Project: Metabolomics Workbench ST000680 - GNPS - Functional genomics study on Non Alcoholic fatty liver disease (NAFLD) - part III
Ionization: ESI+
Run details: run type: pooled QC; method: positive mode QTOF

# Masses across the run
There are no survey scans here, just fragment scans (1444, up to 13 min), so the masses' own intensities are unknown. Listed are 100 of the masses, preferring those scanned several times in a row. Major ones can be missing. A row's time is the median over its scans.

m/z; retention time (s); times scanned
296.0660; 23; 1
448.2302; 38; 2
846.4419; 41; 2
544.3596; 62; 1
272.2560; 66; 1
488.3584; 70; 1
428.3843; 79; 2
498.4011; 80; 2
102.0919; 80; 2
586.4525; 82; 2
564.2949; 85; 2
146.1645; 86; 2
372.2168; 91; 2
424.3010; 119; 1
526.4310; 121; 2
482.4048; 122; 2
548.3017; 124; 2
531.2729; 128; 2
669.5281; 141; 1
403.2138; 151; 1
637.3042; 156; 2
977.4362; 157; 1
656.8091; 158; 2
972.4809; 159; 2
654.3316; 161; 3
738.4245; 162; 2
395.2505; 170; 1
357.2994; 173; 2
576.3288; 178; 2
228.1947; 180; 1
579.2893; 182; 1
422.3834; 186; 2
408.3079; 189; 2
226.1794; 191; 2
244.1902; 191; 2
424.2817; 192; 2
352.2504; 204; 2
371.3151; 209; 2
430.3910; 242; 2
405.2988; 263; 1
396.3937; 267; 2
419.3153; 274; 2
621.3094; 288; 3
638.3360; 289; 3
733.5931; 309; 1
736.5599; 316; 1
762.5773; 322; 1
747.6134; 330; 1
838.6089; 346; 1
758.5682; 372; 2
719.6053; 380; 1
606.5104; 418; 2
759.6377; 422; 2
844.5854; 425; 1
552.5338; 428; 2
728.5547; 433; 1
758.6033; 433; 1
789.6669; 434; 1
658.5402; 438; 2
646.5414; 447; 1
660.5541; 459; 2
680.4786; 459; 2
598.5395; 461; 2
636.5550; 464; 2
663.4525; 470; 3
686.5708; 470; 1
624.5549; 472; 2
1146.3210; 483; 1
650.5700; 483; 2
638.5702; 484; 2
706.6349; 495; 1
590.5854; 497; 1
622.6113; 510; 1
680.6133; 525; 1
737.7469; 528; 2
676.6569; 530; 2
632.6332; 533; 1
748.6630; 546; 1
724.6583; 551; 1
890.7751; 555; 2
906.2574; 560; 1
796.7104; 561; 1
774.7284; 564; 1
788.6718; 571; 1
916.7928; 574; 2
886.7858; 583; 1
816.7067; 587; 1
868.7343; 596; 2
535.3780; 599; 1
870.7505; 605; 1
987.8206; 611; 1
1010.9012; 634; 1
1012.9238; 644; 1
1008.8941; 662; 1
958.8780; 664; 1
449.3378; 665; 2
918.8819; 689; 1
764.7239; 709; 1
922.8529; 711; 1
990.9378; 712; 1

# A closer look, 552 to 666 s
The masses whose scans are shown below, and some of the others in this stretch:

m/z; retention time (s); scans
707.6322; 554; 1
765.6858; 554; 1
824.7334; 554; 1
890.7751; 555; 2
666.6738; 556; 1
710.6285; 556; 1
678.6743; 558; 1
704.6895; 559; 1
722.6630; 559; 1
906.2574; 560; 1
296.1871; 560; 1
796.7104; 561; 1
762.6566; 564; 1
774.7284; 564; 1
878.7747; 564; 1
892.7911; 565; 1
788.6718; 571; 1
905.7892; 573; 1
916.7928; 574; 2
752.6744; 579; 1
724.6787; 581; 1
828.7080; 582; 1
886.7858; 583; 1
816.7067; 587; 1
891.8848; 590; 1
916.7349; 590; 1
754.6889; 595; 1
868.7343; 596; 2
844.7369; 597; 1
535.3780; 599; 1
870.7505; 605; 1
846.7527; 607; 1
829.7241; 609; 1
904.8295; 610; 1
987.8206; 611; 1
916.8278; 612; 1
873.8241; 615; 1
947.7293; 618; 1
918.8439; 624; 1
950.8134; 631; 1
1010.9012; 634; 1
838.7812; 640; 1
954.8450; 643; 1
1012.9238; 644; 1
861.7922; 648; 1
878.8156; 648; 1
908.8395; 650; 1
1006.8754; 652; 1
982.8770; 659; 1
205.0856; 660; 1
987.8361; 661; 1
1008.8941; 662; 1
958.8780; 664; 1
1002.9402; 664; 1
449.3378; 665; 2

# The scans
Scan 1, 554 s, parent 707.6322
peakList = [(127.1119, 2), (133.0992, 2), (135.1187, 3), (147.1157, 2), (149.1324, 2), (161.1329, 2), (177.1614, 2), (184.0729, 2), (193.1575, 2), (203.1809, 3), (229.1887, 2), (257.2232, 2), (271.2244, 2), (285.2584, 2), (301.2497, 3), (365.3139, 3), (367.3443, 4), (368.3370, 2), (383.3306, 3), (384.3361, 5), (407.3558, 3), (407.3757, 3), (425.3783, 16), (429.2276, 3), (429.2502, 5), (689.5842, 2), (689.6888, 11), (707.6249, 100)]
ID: By mass alone: 161.1329 C12H17+, 149.1324 C11H17+.

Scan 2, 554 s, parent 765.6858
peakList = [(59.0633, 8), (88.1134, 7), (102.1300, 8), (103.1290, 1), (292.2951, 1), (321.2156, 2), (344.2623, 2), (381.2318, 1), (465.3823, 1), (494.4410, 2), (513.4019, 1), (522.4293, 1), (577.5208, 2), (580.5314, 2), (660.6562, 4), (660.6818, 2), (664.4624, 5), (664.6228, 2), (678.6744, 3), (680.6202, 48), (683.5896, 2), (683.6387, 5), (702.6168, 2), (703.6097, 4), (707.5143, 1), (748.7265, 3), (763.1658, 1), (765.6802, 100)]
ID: Tentative composition C50H89N2O3+. This ion alone may not settle the call. Confidence 0.87.
Peaks: 765.6802: C50H89N2O3+ (precursor) | 703.6097: C47H79N2O2+ | 702.6168: C48H80NO2+ | 321.2156: C18H29N2O3+

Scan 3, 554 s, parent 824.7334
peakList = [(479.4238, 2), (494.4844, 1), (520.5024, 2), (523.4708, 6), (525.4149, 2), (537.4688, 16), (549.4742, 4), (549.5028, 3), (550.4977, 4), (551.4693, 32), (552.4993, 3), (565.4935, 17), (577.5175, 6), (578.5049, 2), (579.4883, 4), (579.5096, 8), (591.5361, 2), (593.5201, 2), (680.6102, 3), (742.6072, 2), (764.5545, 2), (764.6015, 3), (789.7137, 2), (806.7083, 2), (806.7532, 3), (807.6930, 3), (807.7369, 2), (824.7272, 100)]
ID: Tentative composition C50H98NO7+.
Peaks: 824.7272: C50H98NO7+ (precursor) | 591.5361: C38H71O4+ | 579.4883: C35H65NO5+• | 577.5175: C37H69O4+ | 552.4993: C34H66NO4+ | 551.4693: C34H63O5+ | 549.4742: C31H65O7+ | 525.4149: C31H57O6+ | 523.4708: C33H63O4+

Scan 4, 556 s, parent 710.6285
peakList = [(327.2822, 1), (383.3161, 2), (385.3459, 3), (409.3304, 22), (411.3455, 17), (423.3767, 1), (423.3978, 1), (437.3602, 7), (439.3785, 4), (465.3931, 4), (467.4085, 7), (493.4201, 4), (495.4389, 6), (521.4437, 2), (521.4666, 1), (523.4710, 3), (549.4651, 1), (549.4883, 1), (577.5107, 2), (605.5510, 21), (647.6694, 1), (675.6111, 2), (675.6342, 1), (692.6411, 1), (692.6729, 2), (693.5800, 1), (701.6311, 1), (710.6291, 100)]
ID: Level 3: TG 40:1 | C43H80O6 | [M+NH4]+.
Peaks: 710.6291: C43H84NO6+ (precursor) | 605.5510: C39H73O4+ | 549.4883: C35H65O4+ | 523.4710: C33H63O4+ | 521.4437: C32H59NO4+• | 495.4389: C31H59O4+ | 467.4085: C29H55O4+ | 465.3931: C29H53O4+ | 439.3785: C27H51O4+ | 437.3602: C27H49O4+ | 411.3455: C25H47O4+ | 409.3304: C25H45O4+ | 385.3459: C27H45O+ | 383.3161: C23H43O4+

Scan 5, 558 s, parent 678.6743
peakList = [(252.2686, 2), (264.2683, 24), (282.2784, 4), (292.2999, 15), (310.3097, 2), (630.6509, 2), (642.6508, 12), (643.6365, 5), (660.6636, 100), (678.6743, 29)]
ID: Tentatively the lipid Cer 44:1;O2 (C44H87NO3, [M+H]+). Confidence 0.67.
Peaks: 678.6743: C44H88NO3+ (precursor) | 660.6636: C44H86NO2+ | 643.6365: C44H83O2+ | 642.6508: C44H84NO+ | 292.2999: C20H38N+ | 264.2683: C18H34N+

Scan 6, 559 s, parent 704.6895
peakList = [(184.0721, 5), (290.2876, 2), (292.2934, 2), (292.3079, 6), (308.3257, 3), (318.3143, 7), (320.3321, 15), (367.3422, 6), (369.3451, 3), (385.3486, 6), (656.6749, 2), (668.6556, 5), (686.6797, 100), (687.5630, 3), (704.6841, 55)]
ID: Precursor loses H2O to 686.6797. Formula candidates: C46H90NO3+ 0.94. The first would be C46H89NO3 as [M+H]+. Assuming C46H90NO3+: assigned product ions: 686.6797 C46H88NO2+, 385.3486 C27H45O+, 320.3321 C22H42N+, 318.3143 C22H40N+.

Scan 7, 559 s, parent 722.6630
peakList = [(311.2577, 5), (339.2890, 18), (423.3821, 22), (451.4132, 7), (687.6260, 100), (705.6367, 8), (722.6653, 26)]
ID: [M+NH4]+ of DG 18:1_24:1, C45H84O5 (rule-based lipid annotation).
Peaks: 722.6653: C45H88NO5+ (precursor) | 705.6367: C45H85O5+ | 687.6260: C45H83O4+ | 451.4132: C29H55O3+ | 423.3821: C27H51O3+ | 339.2890: C21H39O3+ | 311.2577: C19H35O3+

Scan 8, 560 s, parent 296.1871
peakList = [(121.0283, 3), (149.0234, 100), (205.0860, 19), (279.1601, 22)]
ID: Likely Dibutyl phthalate, CCCCOC(=O)c1ccccc1C(=O)OCCCC or a close isomer (C16H22O4, [M+NH4]+). Confidence 0.90.
Peaks: 279.1601: C16H23O4+ | 149.0234: C8H5O3+
Structure candidates for C16H22O4 [M+NH4]+, most likely first: Dibutyl phthalate, CCCCOC(=O)c1ccccc1C(=O)OCCCC (45%) | Diisobutyl phthalate, CC(C)COC(=O)c1ccccc1C(=O)OCC(C)C (3%) | something else (52%)

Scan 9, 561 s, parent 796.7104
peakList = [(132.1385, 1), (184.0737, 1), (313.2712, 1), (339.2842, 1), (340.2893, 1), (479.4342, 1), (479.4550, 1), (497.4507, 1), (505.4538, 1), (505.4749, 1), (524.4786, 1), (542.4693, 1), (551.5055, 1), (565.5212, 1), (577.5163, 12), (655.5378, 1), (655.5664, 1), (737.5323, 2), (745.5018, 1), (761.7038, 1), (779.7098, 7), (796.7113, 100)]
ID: Tentatively the lipid Cer 50:3;O3 (C50H95NO4, [M+Na]+). This ion alone may not settle the call. Confidence 0.69.
Peaks: 796.7113: C50H95NNaO4+ (precursor) | 779.7098: C50H94NNaO3+• | 655.5664: C41H76NaO4+ | 565.5212: C36H69O4+ | 551.5055: C35H67O4+ | 524.4786: C34H63NNaO+ | 132.1385: C7H18NO+

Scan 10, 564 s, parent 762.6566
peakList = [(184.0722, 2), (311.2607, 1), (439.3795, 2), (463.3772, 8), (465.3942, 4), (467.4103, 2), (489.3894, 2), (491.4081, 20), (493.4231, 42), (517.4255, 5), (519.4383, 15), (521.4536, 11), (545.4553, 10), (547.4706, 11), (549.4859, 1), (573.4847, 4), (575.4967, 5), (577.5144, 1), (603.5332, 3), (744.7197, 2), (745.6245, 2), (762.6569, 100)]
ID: triacylglycerol; TG 44:3; C47H84O6; [M+NH4]+.
Peaks: 762.6569: C47H88NO6+ (precursor) | 603.5332: C39H71O4+ | 573.4847: C37H65O4+ | 547.4706: C35H63O4+ | 545.4553: C35H61O4+ | 521.4536: C33H61O4+ | 519.4383: C33H59O4+ | 517.4255: C33H57O4+ | 493.4231: C31H57O4+ | 491.4081: C31H55O4+ | 465.3942: C29H53O4+ | 463.3772: C29H51O4+

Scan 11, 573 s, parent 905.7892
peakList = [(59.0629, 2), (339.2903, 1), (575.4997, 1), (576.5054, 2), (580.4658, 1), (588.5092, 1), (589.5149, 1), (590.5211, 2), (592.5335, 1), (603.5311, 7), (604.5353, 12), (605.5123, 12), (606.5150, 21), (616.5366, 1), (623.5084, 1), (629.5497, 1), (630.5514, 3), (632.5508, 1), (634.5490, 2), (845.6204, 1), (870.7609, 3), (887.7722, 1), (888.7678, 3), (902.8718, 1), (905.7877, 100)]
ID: Tentative composition C55H105N2O7+. This ion alone may not settle the call. Confidence 0.81.
Peaks: 905.7877: C55H105N2O7+ (precursor) | 888.7678: C55H102NO7+ | 870.7609: C55H100NO6+

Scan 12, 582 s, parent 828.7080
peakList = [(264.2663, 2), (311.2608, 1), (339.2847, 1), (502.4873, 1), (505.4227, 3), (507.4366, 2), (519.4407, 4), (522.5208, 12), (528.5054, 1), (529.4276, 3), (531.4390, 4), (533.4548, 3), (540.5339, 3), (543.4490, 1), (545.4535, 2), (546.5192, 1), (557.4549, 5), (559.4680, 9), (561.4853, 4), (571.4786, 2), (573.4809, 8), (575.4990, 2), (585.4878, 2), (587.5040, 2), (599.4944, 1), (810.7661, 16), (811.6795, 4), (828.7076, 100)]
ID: Ion formula C52H94NO6+; adduct and structure open. Confidence 0.98.
Peaks: 828.7076: C52H94NO6+ (precursor) | 811.6795: C52H91O6+ | 587.5040: C38H67O4+ | 585.4878: C38H65O4+ | 561.4853: C36H65O4+ | 559.4680: C36H63O4+ | 557.4549: C36H61O4+ | 545.4535: C35H61O4+ | 540.5339: C34H70NO3+ | 533.4548: C34H61O4+ | 531.4390: C34H59O4+ | 529.4276: C34H57O4+ | 522.5208: C34H68NO2+ | 519.4407: C33H59O4+ | 505.4227: C32H57O4+

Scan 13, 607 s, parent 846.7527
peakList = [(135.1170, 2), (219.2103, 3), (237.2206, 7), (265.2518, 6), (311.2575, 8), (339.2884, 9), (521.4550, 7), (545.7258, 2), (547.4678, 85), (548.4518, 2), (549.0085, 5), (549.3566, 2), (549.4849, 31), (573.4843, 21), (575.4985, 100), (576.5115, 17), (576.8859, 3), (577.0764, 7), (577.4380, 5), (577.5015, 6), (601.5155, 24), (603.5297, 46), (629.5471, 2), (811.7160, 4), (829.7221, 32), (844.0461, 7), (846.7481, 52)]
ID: triacylglycerol; TG 50:3; C53H96O6; [M+NH4]+. Sum composition; the individual chains are not resolved.
Peaks: 846.7481: C53H100NO6+ (precursor) | 829.7221: C53H97O6+ | 811.7160: C53H95O5+ | 601.5155: C39H69O4+ | 576.5115: C37H68O4+• | 573.4843: C37H65O4+ | 549.4849: C35H65O4+ | 521.4550: C33H61O4+ | 339.2884: C21H39O3+ | 311.2575: C19H35O3+ | 265.2518: C18H33O+ | 237.2206: C16H29O+

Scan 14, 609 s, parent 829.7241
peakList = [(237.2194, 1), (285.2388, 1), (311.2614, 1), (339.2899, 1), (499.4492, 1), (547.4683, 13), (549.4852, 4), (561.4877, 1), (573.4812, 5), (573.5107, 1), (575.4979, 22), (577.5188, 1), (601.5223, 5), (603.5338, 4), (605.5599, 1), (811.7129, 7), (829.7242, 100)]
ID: Appears at about the same time as scan 13, and the two masses fit one molecule, C53H96O6, as [M+NH4]+ there and [M+H]+ here. So this ion is probably C53H97O6+.
Peaks: 829.7242: C53H97O6+ (precursor) | 811.7129: C53H95O5+ | 603.5338: C39H71O4+ | 601.5223: C39H69O4+ | 577.5188: C37H69O4+ | 549.4852: C35H65O4+ | 547.4683: C35H63O4+

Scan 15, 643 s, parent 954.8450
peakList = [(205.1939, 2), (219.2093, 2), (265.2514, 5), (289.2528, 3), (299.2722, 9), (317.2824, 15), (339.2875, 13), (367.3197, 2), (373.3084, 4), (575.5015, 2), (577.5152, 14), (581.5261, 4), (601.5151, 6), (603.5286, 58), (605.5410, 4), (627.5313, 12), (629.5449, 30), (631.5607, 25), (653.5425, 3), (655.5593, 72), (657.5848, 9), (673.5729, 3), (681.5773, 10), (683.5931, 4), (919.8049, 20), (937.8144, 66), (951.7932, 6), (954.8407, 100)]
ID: Ion formula C61H112NO6+; adduct and structure open.

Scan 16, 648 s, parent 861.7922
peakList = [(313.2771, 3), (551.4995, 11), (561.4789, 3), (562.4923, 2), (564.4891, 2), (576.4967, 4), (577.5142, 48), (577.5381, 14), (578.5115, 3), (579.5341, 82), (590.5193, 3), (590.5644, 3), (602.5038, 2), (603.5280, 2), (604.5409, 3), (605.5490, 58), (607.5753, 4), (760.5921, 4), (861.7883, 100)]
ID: Tentative composition C55H105O6+. This ion alone may not settle the call. Confidence 0.71.
Peaks: 861.7883: C55H105O6+ (precursor) | 605.5490: C39H73O4+ | 579.5341: C37H71O4+ | 551.4995: C35H67O4+

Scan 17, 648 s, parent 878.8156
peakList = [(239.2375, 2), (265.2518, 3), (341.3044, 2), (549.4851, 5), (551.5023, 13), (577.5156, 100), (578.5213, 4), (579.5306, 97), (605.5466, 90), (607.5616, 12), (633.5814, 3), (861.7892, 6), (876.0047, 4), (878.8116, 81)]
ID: triacylglycerol; TG 52:1; C55H104O6; [M+NH4]+.
Peaks: 878.8116: C55H108NO6+ (precursor) | 861.7892: C55H105O6+ | 607.5616: C39H75O4+ | 605.5466: C39H73O4+ | 579.5306: C37H71O4+ | 577.5156: C37H69O4+ | 551.5023: C35H67O4+ | 549.4851: C35H65O4+

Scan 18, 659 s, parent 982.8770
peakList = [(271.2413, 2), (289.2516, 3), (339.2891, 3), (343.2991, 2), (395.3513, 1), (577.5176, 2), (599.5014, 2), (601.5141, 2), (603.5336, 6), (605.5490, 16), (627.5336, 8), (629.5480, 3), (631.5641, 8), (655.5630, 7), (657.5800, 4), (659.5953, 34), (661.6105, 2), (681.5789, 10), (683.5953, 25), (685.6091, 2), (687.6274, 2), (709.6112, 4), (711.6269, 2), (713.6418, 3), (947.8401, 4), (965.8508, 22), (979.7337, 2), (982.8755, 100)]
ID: [M+NH4]+ of TG 60:5, C63H112O6 (rule-based lipid annotation).
Peaks: 982.8755: C63H116NO6+ (precursor) | 965.8508: C63H113O6+ | 947.8401: C63H111O5+ | 713.6418: C47H85O4+ | 711.6269: C47H83O4+ | 709.6112: C47H81O4+ | 687.6274: C45H83O4+ | 685.6091: C45H81O4+ | 683.5953: C45H79O4+ | 681.5789: C45H77O4+ | 661.6105: C43H81O4+ | 659.5953: C43H79O4+ | 657.5800: C43H77O4+ | 655.5630: C43H75O4+ | 631.5641: C41H75O4+ | 629.5480: C41H73O4+ | 627.5336: C41H71O4+ | 605.5490: C39H73O4+ | 603.5336: C39H71O4+ | 599.5014: C39H67O4+ | 577.5176: C37H69O4+ | 395.3513: C25H47O3+ | 343.2991: C24H39O+ | 339.2891: C21H39O3+ | 289.2516: C20H33O+ | 271.2413: C20H31+

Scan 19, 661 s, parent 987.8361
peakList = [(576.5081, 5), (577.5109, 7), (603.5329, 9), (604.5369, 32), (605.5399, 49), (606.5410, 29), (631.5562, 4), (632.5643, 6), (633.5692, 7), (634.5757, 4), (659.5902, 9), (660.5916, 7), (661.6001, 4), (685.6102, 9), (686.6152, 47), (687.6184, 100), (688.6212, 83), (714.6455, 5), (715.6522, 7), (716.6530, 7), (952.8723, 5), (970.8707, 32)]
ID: Elutes with scan 18, and together they fit one molecule, C63H112O6, as [M+NH4]+ there and [M+Na]+ here. So this ion is probably C63H112NaO6+.

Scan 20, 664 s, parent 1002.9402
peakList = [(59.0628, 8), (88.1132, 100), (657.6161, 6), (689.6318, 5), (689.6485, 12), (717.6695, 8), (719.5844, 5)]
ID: Tentative composition C64H124NO6+. Confidence 0.72.
Peaks: 689.6485: C45H85O4+ | 657.6161: C44H81O3+

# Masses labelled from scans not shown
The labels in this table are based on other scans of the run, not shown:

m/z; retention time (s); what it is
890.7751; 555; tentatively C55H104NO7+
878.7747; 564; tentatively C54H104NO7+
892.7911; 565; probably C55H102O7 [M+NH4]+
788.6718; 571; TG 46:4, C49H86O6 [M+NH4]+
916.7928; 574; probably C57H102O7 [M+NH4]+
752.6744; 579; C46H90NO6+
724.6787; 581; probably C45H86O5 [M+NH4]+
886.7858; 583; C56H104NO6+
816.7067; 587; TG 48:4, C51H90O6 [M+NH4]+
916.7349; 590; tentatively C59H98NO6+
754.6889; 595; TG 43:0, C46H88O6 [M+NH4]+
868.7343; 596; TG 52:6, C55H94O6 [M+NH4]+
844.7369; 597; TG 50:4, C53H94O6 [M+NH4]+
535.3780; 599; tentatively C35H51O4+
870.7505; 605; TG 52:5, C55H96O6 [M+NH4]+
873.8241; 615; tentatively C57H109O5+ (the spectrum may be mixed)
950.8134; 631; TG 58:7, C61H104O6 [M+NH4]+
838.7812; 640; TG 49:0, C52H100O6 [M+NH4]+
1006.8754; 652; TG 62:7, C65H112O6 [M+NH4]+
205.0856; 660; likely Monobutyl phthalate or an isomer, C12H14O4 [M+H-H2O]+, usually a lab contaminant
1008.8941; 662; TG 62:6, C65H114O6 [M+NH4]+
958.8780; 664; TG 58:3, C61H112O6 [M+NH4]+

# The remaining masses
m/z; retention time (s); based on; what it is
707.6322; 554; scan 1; unassigned
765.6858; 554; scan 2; tentatively C50H89N2O3+
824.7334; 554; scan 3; tentatively C50H98NO7+
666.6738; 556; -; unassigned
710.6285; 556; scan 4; TG 40:1, C43H80O6 [M+NH4]+
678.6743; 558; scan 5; tentatively Cer 44:1;O2, C44H87NO3 [M+H]+
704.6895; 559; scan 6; unassigned
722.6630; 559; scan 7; DG 18:1_24:1, C45H84O5 [M+NH4]+
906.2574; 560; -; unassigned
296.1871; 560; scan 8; likely Dibutyl phthalate or an isomer, C16H22O4 [M+NH4]+, usually a lab contaminant
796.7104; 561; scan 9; tentatively Cer 50:3;O3, C50H95NO4 [M+Na]+
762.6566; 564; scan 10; TG 44:3, C47H84O6 [M+NH4]+
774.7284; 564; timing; probably [M+H]+ of the molecule that gives 796.7104 (tentatively Cer 50:3;O3)
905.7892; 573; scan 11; tentatively C55H105N2O7+
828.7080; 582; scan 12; C52H94NO6+
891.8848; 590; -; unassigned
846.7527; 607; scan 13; TG 50:3, C53H96O6 [M+NH4]+
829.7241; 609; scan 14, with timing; probably [M+H]+ of the molecule that gives 846.7527 (TG 50:3)
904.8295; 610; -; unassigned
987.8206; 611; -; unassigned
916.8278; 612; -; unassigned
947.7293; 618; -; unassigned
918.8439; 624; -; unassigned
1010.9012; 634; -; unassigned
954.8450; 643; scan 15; probably C61H112NO6+
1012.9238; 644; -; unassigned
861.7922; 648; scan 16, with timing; probably [M+H]+ of the molecule that gives 878.8156 (TG 52:1)
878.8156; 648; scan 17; TG 52:1, C55H104O6 [M+NH4]+
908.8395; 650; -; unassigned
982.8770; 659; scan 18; TG 60:5, C63H112O6 [M+NH4]+
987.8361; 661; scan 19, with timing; probably [M+Na]+ of the molecule that gives 982.8770 (TG 60:5)
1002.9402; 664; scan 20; tentatively C64H124NO6+
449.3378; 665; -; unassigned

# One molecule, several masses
- At 561 s, 2 masses probably come from one molecule, tentatively Cer 50:3;O3 (C50H95NO4): 796.7104 [M+Na]+ and 774.7284 [M+H]+.
- At 607 s, 2 masses probably come from one molecule, TG 50:3 (C53H96O6): 846.7527 [M+NH4]+ and 829.7241 [M+H]+.
- At 648 s, 2 masses probably come from one molecule, TG 52:1 (C55H104O6): 878.8156 [M+NH4]+ and 861.7922 [M+H]+.
- At 659 s, 2 masses probably come from one molecule, TG 60:5 (C63H112O6): 982.8770 [M+NH4]+ and 987.8361 [M+Na]+.